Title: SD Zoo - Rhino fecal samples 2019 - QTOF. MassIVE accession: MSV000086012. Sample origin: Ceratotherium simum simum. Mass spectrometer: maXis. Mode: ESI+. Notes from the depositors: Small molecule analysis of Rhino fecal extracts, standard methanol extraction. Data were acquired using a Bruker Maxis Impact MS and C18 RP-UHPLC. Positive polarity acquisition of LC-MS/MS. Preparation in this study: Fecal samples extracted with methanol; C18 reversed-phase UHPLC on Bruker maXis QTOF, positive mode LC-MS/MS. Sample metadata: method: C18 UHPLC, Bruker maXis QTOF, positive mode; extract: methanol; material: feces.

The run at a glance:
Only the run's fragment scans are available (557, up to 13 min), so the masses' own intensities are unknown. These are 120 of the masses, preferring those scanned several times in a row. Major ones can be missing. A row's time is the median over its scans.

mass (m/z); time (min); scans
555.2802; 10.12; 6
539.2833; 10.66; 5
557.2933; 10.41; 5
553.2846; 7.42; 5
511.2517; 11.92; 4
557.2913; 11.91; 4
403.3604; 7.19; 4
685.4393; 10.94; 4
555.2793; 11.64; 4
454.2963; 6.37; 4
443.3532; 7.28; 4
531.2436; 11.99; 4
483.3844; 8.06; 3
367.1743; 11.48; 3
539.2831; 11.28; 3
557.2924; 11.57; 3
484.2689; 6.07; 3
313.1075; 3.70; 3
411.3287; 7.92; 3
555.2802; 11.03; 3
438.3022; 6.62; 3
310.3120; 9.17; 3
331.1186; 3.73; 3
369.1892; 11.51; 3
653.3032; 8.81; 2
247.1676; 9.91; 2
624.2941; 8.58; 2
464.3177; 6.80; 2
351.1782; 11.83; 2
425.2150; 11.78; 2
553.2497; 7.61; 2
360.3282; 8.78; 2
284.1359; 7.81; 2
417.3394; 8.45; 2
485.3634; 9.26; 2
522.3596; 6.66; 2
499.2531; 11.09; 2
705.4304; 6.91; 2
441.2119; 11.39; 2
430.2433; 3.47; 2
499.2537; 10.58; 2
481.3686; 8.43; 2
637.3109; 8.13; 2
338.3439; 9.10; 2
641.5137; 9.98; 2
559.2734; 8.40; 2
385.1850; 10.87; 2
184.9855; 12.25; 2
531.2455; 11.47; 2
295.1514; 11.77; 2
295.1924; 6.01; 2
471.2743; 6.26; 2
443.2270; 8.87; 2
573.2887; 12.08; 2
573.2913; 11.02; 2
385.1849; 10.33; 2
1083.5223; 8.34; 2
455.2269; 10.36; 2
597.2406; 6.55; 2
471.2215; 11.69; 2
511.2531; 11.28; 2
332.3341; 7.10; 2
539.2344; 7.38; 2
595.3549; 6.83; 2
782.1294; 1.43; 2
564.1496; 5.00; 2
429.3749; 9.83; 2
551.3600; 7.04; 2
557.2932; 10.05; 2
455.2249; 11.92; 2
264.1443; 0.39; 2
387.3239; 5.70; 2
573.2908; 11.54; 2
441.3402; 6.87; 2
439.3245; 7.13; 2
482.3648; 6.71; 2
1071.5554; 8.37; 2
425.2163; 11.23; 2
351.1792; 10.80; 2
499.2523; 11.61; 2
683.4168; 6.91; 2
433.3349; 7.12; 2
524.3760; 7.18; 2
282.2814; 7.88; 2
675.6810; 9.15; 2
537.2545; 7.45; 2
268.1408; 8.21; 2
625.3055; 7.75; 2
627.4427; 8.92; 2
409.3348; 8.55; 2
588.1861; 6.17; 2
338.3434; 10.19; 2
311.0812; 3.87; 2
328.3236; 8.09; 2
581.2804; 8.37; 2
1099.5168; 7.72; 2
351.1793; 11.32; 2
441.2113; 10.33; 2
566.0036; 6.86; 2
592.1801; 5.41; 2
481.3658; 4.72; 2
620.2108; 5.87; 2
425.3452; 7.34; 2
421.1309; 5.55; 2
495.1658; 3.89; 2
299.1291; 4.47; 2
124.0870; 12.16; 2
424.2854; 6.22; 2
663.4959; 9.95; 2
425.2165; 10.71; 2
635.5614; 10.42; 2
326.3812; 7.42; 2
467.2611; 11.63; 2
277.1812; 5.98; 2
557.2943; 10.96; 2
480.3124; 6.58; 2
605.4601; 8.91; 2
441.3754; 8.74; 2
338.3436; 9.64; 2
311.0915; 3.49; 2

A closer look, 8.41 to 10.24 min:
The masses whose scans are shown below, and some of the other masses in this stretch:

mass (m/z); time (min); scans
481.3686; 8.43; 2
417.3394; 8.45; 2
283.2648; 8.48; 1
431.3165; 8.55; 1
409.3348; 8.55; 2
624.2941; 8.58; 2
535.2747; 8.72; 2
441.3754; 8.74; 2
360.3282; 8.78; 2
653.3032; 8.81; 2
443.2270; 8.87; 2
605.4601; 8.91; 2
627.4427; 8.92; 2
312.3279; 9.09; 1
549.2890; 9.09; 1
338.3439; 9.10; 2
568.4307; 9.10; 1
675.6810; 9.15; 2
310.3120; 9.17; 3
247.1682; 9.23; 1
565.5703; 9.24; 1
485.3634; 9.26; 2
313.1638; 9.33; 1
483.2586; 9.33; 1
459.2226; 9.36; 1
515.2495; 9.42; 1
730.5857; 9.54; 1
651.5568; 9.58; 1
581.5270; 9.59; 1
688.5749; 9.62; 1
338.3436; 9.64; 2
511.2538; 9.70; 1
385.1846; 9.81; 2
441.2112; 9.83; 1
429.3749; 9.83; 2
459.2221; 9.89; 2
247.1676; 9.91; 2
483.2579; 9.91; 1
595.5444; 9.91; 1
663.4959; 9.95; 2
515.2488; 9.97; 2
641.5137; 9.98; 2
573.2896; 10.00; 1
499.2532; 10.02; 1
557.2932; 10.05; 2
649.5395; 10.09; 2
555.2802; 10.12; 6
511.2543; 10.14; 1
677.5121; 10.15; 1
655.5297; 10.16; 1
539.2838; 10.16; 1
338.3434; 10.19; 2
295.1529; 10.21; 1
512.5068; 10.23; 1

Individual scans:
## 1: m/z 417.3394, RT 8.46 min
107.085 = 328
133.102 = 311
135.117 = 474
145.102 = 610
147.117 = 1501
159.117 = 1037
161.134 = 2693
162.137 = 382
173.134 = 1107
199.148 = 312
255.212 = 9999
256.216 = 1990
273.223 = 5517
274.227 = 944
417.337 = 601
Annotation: [M+H]+ of C27H44O3. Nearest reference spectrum Tigogenin, C1C2OC3(CCC(C)CO3)C(C)C2C2(C)CCC3C(CCC4CC(O)CCC43C)C12; the fit is partial, so an isomer is as likely. (Prenol lipids).
Assigned peaks: m/z 107.085 C8H11+; m/z 133.102 C10H13+; m/z 135.117 C10H15+; m/z 145.102 C11H13+; m/z 147.117 C11H15+; m/z 159.117 C12H15+; m/z 161.134 C12H17+; m/z 173.134 C13H17+; m/z 199.148 C15H19+; m/z 255.212 C19H27+; m/z 273.223 C19H29O+; m/z 417.337 precursor

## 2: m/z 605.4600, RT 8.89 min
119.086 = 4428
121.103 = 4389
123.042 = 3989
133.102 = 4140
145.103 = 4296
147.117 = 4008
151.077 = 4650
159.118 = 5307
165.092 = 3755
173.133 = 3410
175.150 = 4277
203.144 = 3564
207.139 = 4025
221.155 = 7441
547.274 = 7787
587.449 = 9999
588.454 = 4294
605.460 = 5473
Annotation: Tentative composition C40H61O4+. Likely class: Prenol lipids.
Assigned peaks: m/z 119.086 C9H11+; m/z 121.103 C9H13+; m/z 133.102 C10H13+; m/z 145.103 C11H13+; m/z 147.117 C11H15+; m/z 151.077 C9H11O2+; m/z 159.118 C12H15+; m/z 165.092 C10H13O2+; m/z 173.133 C13H17+; m/z 175.150 C13H19+; m/z 203.144 C14H19O+; m/z 207.139 C13H19O2+; m/z 221.155 C14H21O2+; m/z 587.449 C40H59O3+ (H2O lost)

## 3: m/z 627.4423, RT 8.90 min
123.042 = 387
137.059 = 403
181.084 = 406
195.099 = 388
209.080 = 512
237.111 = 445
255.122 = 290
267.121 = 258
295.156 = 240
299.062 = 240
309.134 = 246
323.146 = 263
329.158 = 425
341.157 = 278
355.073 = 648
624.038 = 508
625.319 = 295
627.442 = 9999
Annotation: Likely formula C40H60O4 ([M+Na]+, ion C40H60NaO4+). Likely class: Prenol lipids. Another ion of the same compound would help confirm this.
Assigned peaks: m/z 267.121 C21H15+; m/z 329.158 C23H21O2+; m/z 627.442 precursor

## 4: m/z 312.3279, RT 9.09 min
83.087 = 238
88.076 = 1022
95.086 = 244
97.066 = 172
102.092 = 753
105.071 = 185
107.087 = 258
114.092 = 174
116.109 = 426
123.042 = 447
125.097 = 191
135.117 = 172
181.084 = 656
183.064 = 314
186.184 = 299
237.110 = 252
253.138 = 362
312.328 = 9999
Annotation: [M+H]+ of C20H41NO; a weak lead is Icosanamide, CCCCCCCCCCCCCCCCCCCC(N)=O or something close to it.
Assigned peaks: m/z 83.087 C6H11+; m/z 88.076 C4H10NO+; m/z 95.086 C7H11+; m/z 97.066 C6H9O+; m/z 102.092 C5H12NO+; m/z 107.087 C8H11+; m/z 114.092 C6H12NO+; m/z 116.109 C6H14NO+; m/z 125.097 C8H13O+; m/z 135.117 C10H15+; m/z 186.184 C11H24NO+; m/z 312.328 precursor
Candidates for C20H41NO [M+H]+, with the chance of each: Icosanamide, CCCCCCCCCCCCCCCCCCCC(N)=O (0.40); something else (0.60)

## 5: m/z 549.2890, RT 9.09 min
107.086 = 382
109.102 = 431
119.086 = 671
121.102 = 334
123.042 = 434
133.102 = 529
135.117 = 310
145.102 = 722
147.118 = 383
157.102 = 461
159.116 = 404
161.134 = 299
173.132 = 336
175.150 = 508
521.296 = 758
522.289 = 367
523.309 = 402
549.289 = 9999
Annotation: Precursor loses CO to 521.296. Ranked ion formulas (unconfirmed): C33H41O7+ 0.35. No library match.

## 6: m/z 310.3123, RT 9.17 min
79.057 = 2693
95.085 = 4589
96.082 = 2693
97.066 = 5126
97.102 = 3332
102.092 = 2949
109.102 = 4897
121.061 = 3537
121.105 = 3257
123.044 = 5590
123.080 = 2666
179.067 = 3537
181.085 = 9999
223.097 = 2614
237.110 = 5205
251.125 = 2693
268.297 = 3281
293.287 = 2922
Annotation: Tentative composition C20H40NO+. A better scan would help confirm this.

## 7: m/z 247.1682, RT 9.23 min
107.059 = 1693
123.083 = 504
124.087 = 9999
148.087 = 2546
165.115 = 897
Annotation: Tentative composition C12H19N6+.
Assigned peaks: m/z 124.087 C6H10N3+; m/z 148.087 C8H10N3+ (C4H9N3 lost); m/z 165.115 C8H13N4+ (C4H6N2 lost)

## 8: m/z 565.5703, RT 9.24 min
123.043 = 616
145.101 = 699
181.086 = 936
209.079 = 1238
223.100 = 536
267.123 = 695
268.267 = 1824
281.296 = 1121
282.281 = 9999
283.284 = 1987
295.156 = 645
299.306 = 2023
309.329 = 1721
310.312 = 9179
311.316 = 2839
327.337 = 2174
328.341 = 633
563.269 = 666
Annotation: [M+H]+ of C36H72N2O2; a weak lead is N-[2-(hexadecanoylamino)ethyl]octadecanamide, CCCCCCCCCCCCCCCCCC(=O)NCCNC(=O)CCCCCCCCCCCCCCC or something close to it.
Assigned peaks: m/z 145.101 C11H13+; m/z 268.267 C17H34NO+; m/z 281.296 C18H37N2+; m/z 282.281 C18H36NO+; m/z 299.306 C18H39N2O+; m/z 309.329 C20H41N2+; m/z 310.312 C20H40NO+; m/z 327.337 C20H43N2O+

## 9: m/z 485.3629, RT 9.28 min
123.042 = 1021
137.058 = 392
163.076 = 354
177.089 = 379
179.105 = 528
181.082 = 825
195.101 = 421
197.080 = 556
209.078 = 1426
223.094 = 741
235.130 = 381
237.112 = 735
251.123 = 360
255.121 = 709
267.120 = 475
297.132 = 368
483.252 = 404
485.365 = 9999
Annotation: Tentative composition C29H50NaO4+. Another ion of the same compound would help confirm this.
Assigned peaks: m/z 177.089 C9H14NaO2+; m/z 179.105 C9H16NaO2+; m/z 223.094 C10H16NaO4+; m/z 235.130 C12H20NaO3+; m/z 485.365 precursor

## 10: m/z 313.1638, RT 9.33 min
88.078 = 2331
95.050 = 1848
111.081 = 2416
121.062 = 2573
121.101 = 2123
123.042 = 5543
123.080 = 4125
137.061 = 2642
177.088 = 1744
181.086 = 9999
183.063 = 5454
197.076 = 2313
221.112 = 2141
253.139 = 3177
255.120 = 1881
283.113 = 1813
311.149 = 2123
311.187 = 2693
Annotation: Likely formula C14H26O6 ([M+Na]+, ion C14H26NaO6+).
Assigned peaks: m/z 95.050 C6H7O+; m/z 121.062 C6H10NaO+; m/z 177.088 C9H14NaO2+; m/z 183.063 C7H12NaO4+

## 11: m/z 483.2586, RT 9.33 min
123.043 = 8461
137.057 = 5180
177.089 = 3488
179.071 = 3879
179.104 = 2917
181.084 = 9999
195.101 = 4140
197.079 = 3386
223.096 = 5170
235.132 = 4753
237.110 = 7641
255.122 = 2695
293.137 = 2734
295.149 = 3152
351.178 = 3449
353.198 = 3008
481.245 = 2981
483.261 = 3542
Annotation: Tentative composition C23H40NaO9+. A better scan would help confirm this.
Assigned peaks: m/z 177.089 C9H14NaO2+; m/z 179.104 C9H16NaO2+; m/z 293.137 C14H22NaO5+; m/z 351.178 C17H28NaO6+; m/z 483.261 precursor

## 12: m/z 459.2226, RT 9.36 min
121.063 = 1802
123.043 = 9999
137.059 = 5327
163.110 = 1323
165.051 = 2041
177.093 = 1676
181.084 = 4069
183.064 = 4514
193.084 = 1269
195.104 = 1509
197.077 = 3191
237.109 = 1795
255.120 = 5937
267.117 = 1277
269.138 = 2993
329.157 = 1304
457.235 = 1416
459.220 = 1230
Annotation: Tentative composition C20H36NaO10+. Another ion of the same compound would help confirm this.
Assigned peaks: m/z 121.063 C6H10NaO+; m/z 163.110 C9H16NaO+; m/z 165.051 C7H10NaO3+; m/z 177.093 C11H13O2+; m/z 183.064 C7H12NaO4+; m/z 193.084 C9H14NaO3+; m/z 329.157 C14H26NaO7+; m/z 459.220 precursor

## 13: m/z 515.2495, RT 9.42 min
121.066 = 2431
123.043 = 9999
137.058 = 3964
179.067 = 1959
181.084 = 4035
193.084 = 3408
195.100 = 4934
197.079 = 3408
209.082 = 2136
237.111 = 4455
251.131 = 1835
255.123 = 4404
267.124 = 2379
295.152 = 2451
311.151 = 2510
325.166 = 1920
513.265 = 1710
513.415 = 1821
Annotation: Likely formula C23H40O11 ([M+Na]+, ion C23H40NaO11+).
Assigned peaks: m/z 121.066 C8H9O+; m/z 193.084 C9H14NaO3+; m/z 251.131 C14H19O4+; m/z 295.152 C14H24NaO5+

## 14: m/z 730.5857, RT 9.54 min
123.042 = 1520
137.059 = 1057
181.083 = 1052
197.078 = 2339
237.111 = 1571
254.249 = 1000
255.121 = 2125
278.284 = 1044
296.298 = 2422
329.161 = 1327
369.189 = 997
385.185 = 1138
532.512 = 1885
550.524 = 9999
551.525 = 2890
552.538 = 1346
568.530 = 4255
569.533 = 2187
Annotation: Probably HexCer 35:1;O3, C41H79NO9, as [M+H]+.
Assigned peaks: m/z 254.249 C16H32NO+; m/z 278.284 C19H36N+; m/z 296.298 C19H38NO+; m/z 329.161 C16H25O7+; m/z 532.512 C35H66NO2+; m/z 550.524 C35H68NO3+; m/z 552.538 C35H70NO3+; m/z 568.530 C35H70NO4+; m/z 569.533 C39H69O2+

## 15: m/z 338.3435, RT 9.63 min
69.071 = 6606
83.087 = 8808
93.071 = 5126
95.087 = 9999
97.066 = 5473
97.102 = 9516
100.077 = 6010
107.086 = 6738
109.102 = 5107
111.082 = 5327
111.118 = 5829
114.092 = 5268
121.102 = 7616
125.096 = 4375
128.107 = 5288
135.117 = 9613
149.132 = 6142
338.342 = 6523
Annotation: Likely formula C22H43NO ([M+H]+, ion C22H44NO+). Likely class: Fatty Acyls.
Assigned peaks: m/z 69.071 C5H9+; m/z 83.087 C6H11+; m/z 93.071 C7H9+; m/z 95.087 C7H11+; m/z 97.066 C6H9O+; m/z 97.102 C7H13+; m/z 100.077 C5H10NO+; m/z 107.086 C8H11+; m/z 109.102 C8H13+; m/z 111.082 C7H11O+; m/z 111.118 C8H15+; m/z 114.092 C6H12NO+; m/z 121.102 C9H13+; m/z 125.096 C8H13O+; m/z 128.107 C7H14NO+; m/z 135.117 C10H15+; m/z 149.132 C11H17+; m/z 338.342 precursor

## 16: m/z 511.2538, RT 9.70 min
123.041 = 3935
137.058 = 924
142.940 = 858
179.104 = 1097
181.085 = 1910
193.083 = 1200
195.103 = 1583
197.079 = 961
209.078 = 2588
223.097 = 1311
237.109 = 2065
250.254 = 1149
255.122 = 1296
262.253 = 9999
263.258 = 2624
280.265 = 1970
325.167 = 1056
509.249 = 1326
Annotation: No formula scored well. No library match.

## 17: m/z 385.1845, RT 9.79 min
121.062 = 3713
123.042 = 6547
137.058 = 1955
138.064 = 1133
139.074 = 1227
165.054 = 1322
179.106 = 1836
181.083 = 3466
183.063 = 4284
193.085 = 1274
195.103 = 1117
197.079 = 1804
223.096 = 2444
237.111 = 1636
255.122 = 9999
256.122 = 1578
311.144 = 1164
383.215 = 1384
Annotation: Tentative composition C17H30NaO8+.
Assigned peaks: m/z 121.062 C6H10NaO+; m/z 139.074 C6H12NaO2+; m/z 179.106 C9H16NaO2+; m/z 183.063 C7H12NaO4+; m/z 223.096 C10H16NaO4+

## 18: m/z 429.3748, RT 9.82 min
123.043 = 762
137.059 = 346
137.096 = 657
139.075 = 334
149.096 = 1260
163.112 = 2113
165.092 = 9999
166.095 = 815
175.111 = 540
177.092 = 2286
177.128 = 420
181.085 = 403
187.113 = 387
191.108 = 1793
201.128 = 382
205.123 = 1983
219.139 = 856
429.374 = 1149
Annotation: Likely formula C29H48O2 ([M+H]+, ion C29H49O2+). Likely class: Prenol lipids.
Assigned peaks: m/z 137.096 C9H13O+; m/z 149.096 C10H13O+; m/z 163.112 C11H15O+; m/z 165.092 C10H13O2+; m/z 175.111 C12H15O+; m/z 177.092 C11H13O2+; m/z 177.128 C12H17O+; m/z 191.108 C12H15O2+; m/z 205.123 C13H17O2+; m/z 219.139 C14H19O2+; m/z 429.374 precursor

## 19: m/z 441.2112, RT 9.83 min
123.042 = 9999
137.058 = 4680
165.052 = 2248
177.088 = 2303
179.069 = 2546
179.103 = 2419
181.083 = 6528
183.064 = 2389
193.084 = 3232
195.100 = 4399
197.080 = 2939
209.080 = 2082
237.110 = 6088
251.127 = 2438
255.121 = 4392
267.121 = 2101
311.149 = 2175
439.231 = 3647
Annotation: Likely formula C20H34O9 ([M+Na]+, ion C20H34NaO9+). A better scan would help confirm this.
Assigned peaks: m/z 165.052 C7H10NaO3+; m/z 177.088 C9H14NaO2+; m/z 179.103 C9H16NaO2+; m/z 183.064 C7H12NaO4+; m/z 193.084 C9H14NaO3+; m/z 267.121 C12H20NaO5+

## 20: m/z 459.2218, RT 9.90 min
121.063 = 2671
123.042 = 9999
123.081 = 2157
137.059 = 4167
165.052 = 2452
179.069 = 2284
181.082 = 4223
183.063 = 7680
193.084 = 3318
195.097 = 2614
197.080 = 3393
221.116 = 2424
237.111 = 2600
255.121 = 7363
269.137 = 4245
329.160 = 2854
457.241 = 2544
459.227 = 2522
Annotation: Tentative composition C20H36NaO10+. Another ion of the same compound would help confirm this.
Assigned peaks: m/z 121.063 C6H10NaO+; m/z 123.081 C8H11O+; m/z 165.052 C7H10NaO3+; m/z 183.063 C7H12NaO4+; m/z 193.084 C9H14NaO3+; m/z 221.116 C11H18NaO3+; m/z 269.137 C12H22NaO5+; m/z 459.227 precursor

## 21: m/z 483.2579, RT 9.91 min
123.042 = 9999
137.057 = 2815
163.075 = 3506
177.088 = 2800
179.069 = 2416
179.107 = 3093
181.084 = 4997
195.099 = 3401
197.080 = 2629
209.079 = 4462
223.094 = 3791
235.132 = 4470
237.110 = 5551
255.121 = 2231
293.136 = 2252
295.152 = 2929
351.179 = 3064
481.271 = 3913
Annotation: Tentative composition C23H40NaO9+. A better scan would help confirm this.
Assigned peaks: m/z 177.088 C9H14NaO2+; m/z 223.094 C10H16NaO4+; m/z 293.136 C14H22NaO5+; m/z 295.152 C14H24NaO5+; m/z 351.179 C17H28NaO6+

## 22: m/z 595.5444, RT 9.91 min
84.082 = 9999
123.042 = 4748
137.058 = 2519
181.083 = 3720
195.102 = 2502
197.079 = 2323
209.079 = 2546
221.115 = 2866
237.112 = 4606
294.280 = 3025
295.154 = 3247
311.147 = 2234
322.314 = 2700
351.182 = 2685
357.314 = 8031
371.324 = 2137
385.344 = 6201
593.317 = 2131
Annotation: [M+H]+ of C36H70N2O4; a weak lead is 6-(hexadecanoylamino)-2-(tetradecanoylamino)hexanoic acid, CCCCCCCCCCCCCCCC(=O)NCCCCC(NC(=O)CCCCCCCCCCCCC)C(=O)O or something close to it.

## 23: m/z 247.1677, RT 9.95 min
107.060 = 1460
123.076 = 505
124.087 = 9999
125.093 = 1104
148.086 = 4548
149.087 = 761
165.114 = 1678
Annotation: Tentative composition C12H19N6+.
Assigned peaks: m/z 107.060 C6H7N2+; m/z 124.087 C6H10N3+; m/z 148.086 C8H10N3+ (C4H9N3 lost); m/z 165.114 C8H13N4+ (C4H6N2 lost)

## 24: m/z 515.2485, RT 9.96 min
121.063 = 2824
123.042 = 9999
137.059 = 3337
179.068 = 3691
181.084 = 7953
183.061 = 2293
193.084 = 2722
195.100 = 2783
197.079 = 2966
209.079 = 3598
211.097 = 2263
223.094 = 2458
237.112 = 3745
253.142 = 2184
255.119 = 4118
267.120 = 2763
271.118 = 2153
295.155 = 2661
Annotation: Tentative composition C23H40NaO11+. A better scan would help confirm this.
Assigned peaks: m/z 121.063 C6H10NaO+; m/z 193.084 C9H14NaO3+; m/z 223.094 C10H16NaO4+; m/z 253.142 C12H22NaO4+

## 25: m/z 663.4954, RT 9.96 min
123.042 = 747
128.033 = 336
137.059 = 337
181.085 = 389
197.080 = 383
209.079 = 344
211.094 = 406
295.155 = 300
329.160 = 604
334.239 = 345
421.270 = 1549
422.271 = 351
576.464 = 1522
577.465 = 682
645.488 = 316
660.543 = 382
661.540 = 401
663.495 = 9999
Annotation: Tentative composition C36H68N2NaO7+.
Assigned peaks: m/z 128.033 C3H7NNaO3+; m/z 421.270 C21H38N2NaO5+; m/z 645.488 C36H66N2NaO6+ (H2O lost); m/z 663.495 precursor
Candidates for C36H68N2O7 [M+Na]+, with the chance of each: CC(C)CCCCCCCCCCCC(=O)OC(CCCCCCCCCCC(C)C)CC(=O)NCC(=O)NC(CO)C(=O)O (0.40); Topostin D (D640), CCCCCCCCCCCCCC(CC(=O)NCC(=O)NC(CO)C(=O)O)OC(=O)CCCCCCCCCCCC(C)C (0.04); something else (0.56)

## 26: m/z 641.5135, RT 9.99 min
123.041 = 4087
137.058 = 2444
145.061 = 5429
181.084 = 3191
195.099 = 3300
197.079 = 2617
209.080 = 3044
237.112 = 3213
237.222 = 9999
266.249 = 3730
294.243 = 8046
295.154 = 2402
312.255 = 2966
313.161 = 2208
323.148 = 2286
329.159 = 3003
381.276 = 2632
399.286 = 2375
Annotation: Likely formula C36H68N2O7 ([M+H]+, ion C36H69N2O7+). Likely class: Carboxylic acids and derivatives.
Assigned peaks: m/z 145.061 C5H9N2O3+; m/z 237.222 C16H29O+; m/z 266.249 C17H32NO+; m/z 294.243 C18H32NO2+; m/z 312.255 C18H34NO3+; m/z 381.276 C21H37N2O4+; m/z 399.286 C21H39N2O5+
Candidates for C36H68N2O7 [M+H]+, with the chance of each: NAGlySer 15:0/16:0, CCCCCCCCCCCCCCC(=O)OC(CCCCCCCC)CCCCCCC(=O)NCC(=O)NC(CO)C(=O)O (0.23); CC(C)CCCCCCCCCCCC(=O)OC(CCCCCCCCCCC(C)C)CC(=O)NCC(=O)NC(CO)C(=O)O (0.18); Topostin D (D640), CCCCCCCCCCCCCC(CC(=O)NCC(=O)NC(CO)C(=O)O)OC(=O)CCCCCCCCCCCC(C)C (0.11); something else (0.48)

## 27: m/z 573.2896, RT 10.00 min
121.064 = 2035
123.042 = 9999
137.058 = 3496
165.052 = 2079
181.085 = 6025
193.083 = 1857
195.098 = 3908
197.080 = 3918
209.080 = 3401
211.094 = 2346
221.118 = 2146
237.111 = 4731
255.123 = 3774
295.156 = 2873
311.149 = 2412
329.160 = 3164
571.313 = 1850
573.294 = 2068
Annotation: Ranked ion formulas (unconfirmed): C26H46NaO12+ 0.10. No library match.

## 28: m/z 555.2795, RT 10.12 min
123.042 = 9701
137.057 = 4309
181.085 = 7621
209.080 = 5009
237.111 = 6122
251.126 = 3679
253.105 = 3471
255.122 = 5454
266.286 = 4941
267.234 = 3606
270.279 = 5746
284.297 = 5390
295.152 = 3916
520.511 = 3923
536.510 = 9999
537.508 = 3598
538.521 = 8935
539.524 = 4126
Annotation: No formula scored well. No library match.

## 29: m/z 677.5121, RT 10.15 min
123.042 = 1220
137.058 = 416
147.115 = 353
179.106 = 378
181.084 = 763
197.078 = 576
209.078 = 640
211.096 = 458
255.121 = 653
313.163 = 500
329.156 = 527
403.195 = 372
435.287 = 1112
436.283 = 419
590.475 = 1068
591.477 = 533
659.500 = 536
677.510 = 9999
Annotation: Likely formula C37H70N2O7 ([M+Na]+, ion C37H70N2NaO7+). Another ion of the same compound would help confirm this.
Assigned peaks: m/z 435.287 C22H40N2NaO5+; m/z 659.500 C37H68N2NaO6+ (H2O lost); m/z 677.510 precursor

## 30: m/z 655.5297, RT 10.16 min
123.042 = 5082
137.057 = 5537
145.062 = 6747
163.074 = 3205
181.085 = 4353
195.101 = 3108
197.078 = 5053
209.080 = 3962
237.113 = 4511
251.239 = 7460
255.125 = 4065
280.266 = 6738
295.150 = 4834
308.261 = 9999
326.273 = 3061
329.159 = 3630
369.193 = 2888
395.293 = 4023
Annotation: Comes out with scan 29, and together they fit one molecule, C37H70N2O7, as [M+Na]+ there and [M+H]+ here. [M+H]+ of C37H70N2O7; a weak lead is CC(C)CCCCCCCCCCCC(=O)OC(CCCCCCCCCCCC(C)C)CC(=O)NCC(=O)NC(CO)C(=O)O or something close to it.
Assigned peaks: m/z 145.062 C5H9N2O3+; m/z 163.074 C5H11N2O4+; m/z 251.239 C17H31O+; m/z 280.266 C18H34NO+; m/z 308.261 C19H34NO2+; m/z 326.273 C19H36NO3+; m/z 395.293 C22H39N2O4+
Candidates for C37H70N2O7 [M+H]+, with the chance of each: CC(C)CCCCCCCCCCCC(=O)OC(CCCCCCCCCCCC(C)C)CC(=O)NCC(=O)NC(CO)C(=O)O (0.40); NAGlySer 15:0/17:0, CCCCCCCCCCCCCCC(=O)OC(CCCCCCCC)CCCCCCCC(=O)NCC(=O)NC(CO)C(=O)O (0.12); CCCC(C)CCCCCCCCCC(CC(=O)NCC(=O)NC(CO)C(=O)O)OC(=O)CCCCCCCCCCCC(C)C (0.06); something else (0.42)

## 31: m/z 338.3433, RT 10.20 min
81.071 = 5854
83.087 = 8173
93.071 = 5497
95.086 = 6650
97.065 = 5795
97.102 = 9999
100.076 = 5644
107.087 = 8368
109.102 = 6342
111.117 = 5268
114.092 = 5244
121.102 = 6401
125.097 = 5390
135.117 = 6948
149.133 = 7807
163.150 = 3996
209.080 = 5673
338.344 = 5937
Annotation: Likely formula C22H43NO ([M+H]+, ion C22H44NO+). Likely class: Fatty Acyls.
Assigned peaks: m/z 81.071 C6H9+; m/z 83.087 C6H11+; m/z 93.071 C7H9+; m/z 95.086 C7H11+; m/z 97.065 C6H9O+; m/z 97.102 C7H13+; m/z 100.076 C5H10NO+; m/z 107.087 C8H11+; m/z 109.102 C8H13+; m/z 111.117 C8H15+; m/z 114.092 C6H12NO+; m/z 121.102 C9H13+; m/z 125.097 C8H13O+; m/z 135.117 C10H15+; m/z 149.133 C11H17+; m/z 163.150 C12H19+; m/z 338.344 precursor

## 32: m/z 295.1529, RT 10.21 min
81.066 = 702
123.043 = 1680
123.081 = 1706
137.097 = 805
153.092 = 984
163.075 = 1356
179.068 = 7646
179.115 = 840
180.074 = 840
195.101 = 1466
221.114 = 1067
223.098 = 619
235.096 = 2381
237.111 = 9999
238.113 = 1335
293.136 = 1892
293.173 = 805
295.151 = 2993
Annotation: Tentative composition C14H24NaO5+.
Assigned peaks: m/z 123.081 C8H11O+; m/z 137.097 C9H13O+; m/z 153.092 C9H13O2+; m/z 163.075 C8H12NaO2+; m/z 221.114 C11H18NaO3+ (C3H6O2 lost); m/z 235.096 C11H16NaO4+ (C3H8O lost); m/z 295.151 precursor
Candidates for C14H24O5 [M+Na]+, with the chance of each: 1,2-bis[(4S)-2,2-dimethyl-1,3-dioxolan-4-yl]but-3-en-2-ol, C=CC(O)(CC1COC(C)(C)O1)C1COC(C)(C)O1 (0.16); something else (0.84)

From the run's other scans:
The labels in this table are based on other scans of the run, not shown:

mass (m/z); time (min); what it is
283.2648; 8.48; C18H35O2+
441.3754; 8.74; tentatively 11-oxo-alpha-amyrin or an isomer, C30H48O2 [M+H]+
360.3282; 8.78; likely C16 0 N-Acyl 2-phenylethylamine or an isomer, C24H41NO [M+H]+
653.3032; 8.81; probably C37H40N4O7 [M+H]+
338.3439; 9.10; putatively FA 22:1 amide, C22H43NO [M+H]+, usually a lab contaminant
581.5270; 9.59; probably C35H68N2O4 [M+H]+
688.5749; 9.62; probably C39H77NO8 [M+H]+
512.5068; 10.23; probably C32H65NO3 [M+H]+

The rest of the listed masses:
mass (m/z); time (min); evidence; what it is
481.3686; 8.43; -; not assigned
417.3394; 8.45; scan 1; tentatively Tigogenin or an isomer, C27H44O3 [M+H]+
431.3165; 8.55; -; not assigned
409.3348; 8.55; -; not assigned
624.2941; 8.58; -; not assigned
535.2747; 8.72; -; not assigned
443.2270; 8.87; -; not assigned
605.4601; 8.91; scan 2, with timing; probably [M+H]+ of the molecule that gives 627.4427 (C40H60O4)
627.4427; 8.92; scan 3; probably C40H60O4 [M+Na]+
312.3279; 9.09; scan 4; tentatively Icosanamide or an isomer, C20H41NO [M+H]+
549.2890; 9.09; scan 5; not assigned
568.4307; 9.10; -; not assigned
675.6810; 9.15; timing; probably [2M+H]+ of the molecule that gives 338.3439 (putatively FA 22:1 amide), usually a lab contaminant
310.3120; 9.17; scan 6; tentatively C20H40NO+
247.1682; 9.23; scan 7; tentatively C12H19N6+
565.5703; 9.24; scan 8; tentatively N-[2-(hexadecanoylamino)ethyl]octadecanamide or an isomer, C36H72N2O2 [M+H]+, usually a lab contaminant
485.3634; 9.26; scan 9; tentatively C29H50NaO4+
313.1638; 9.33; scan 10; probably C14H26O6 [M+Na]+
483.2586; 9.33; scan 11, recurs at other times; tentatively C23H40NaO9+ (perhaps background, or a peak's tail)
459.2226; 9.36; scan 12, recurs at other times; tentatively C20H36NaO10+ (perhaps background, or a peak's tail)
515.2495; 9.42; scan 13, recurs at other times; probably C23H40O11 [M+Na]+ (perhaps background, or a peak's tail)
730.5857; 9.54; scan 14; likely HexCer 35:1;O3, C41H79NO9 [M+H]+
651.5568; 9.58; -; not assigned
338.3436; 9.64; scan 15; probably C22H43NO [M+H]+
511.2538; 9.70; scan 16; not assigned
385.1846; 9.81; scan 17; tentatively C17H30NaO8+
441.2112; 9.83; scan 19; probably C20H34O9 [M+Na]+
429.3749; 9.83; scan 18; probably C29H48O2 [M+H]+
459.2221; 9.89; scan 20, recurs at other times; tentatively C20H36NaO10+ (perhaps background, or a peak's tail)
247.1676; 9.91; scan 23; tentatively C12H19N6+
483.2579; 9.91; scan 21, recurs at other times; tentatively C23H40NaO9+ (perhaps background, or a peak's tail)
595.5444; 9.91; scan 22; tentatively 6-(hexadecanoylamino)-2-(tetradecanoylamino)hexanoic acid or an isomer, C36H70N2O4 [M+H]+
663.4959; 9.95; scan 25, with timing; probably [M+Na]+ of the molecule that gives 641.5137 (C36H68N2O7)
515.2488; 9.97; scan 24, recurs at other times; tentatively C23H40NaO11+ (perhaps background, or a peak's tail)
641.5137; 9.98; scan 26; probably C36H68N2O7 [M+H]+
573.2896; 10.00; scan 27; not assigned
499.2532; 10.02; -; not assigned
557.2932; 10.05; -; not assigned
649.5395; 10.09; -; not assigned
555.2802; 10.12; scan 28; not assigned
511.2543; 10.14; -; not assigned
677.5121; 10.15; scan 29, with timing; probably [M+Na]+ of the molecule that gives 655.5297 (C37H70N2O7)
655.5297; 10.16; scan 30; tentatively CC(C)CCCCCCCCCCCC(=O)OC(CCCCCCCCCCCC(C)C)CC(=O)NCC(=O)NC(CO)C(=O)O or an isomer, C37H70N2O7 [M+H]+
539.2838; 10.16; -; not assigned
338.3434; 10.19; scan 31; probably C22H43NO [M+H]+
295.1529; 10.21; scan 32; tentatively C14H24NaO5+

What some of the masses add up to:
- At 8.92 min, 2 masses probably come from one molecule, C40H60O4: 627.4427 [M+Na]+ and 605.4601 [M+H]+.
- At 9.10 min, 2 masses probably come from one molecule, putatively FA 22:1 amide (C22H43NO), usually a lab contaminant: 338.3439 [M+H]+ and 675.6810 [2M+H]+.
- At 9.98 min, 2 masses probably come from one molecule, C36H68N2O7: 641.5137 [M+H]+ and 663.4959 [M+Na]+.
- At 10.16 min, 2 masses probably come from one molecule, tentatively CC(C)CCCCCCCCCCCC(=O)OC(CCCCCCCCCCCC(C)C)CC(=O)NCC(=O)NC(CO)C(=O)O or an isomer (C37H70N2O7): 655.5297 [M+H]+ and 677.5121 [M+Na]+.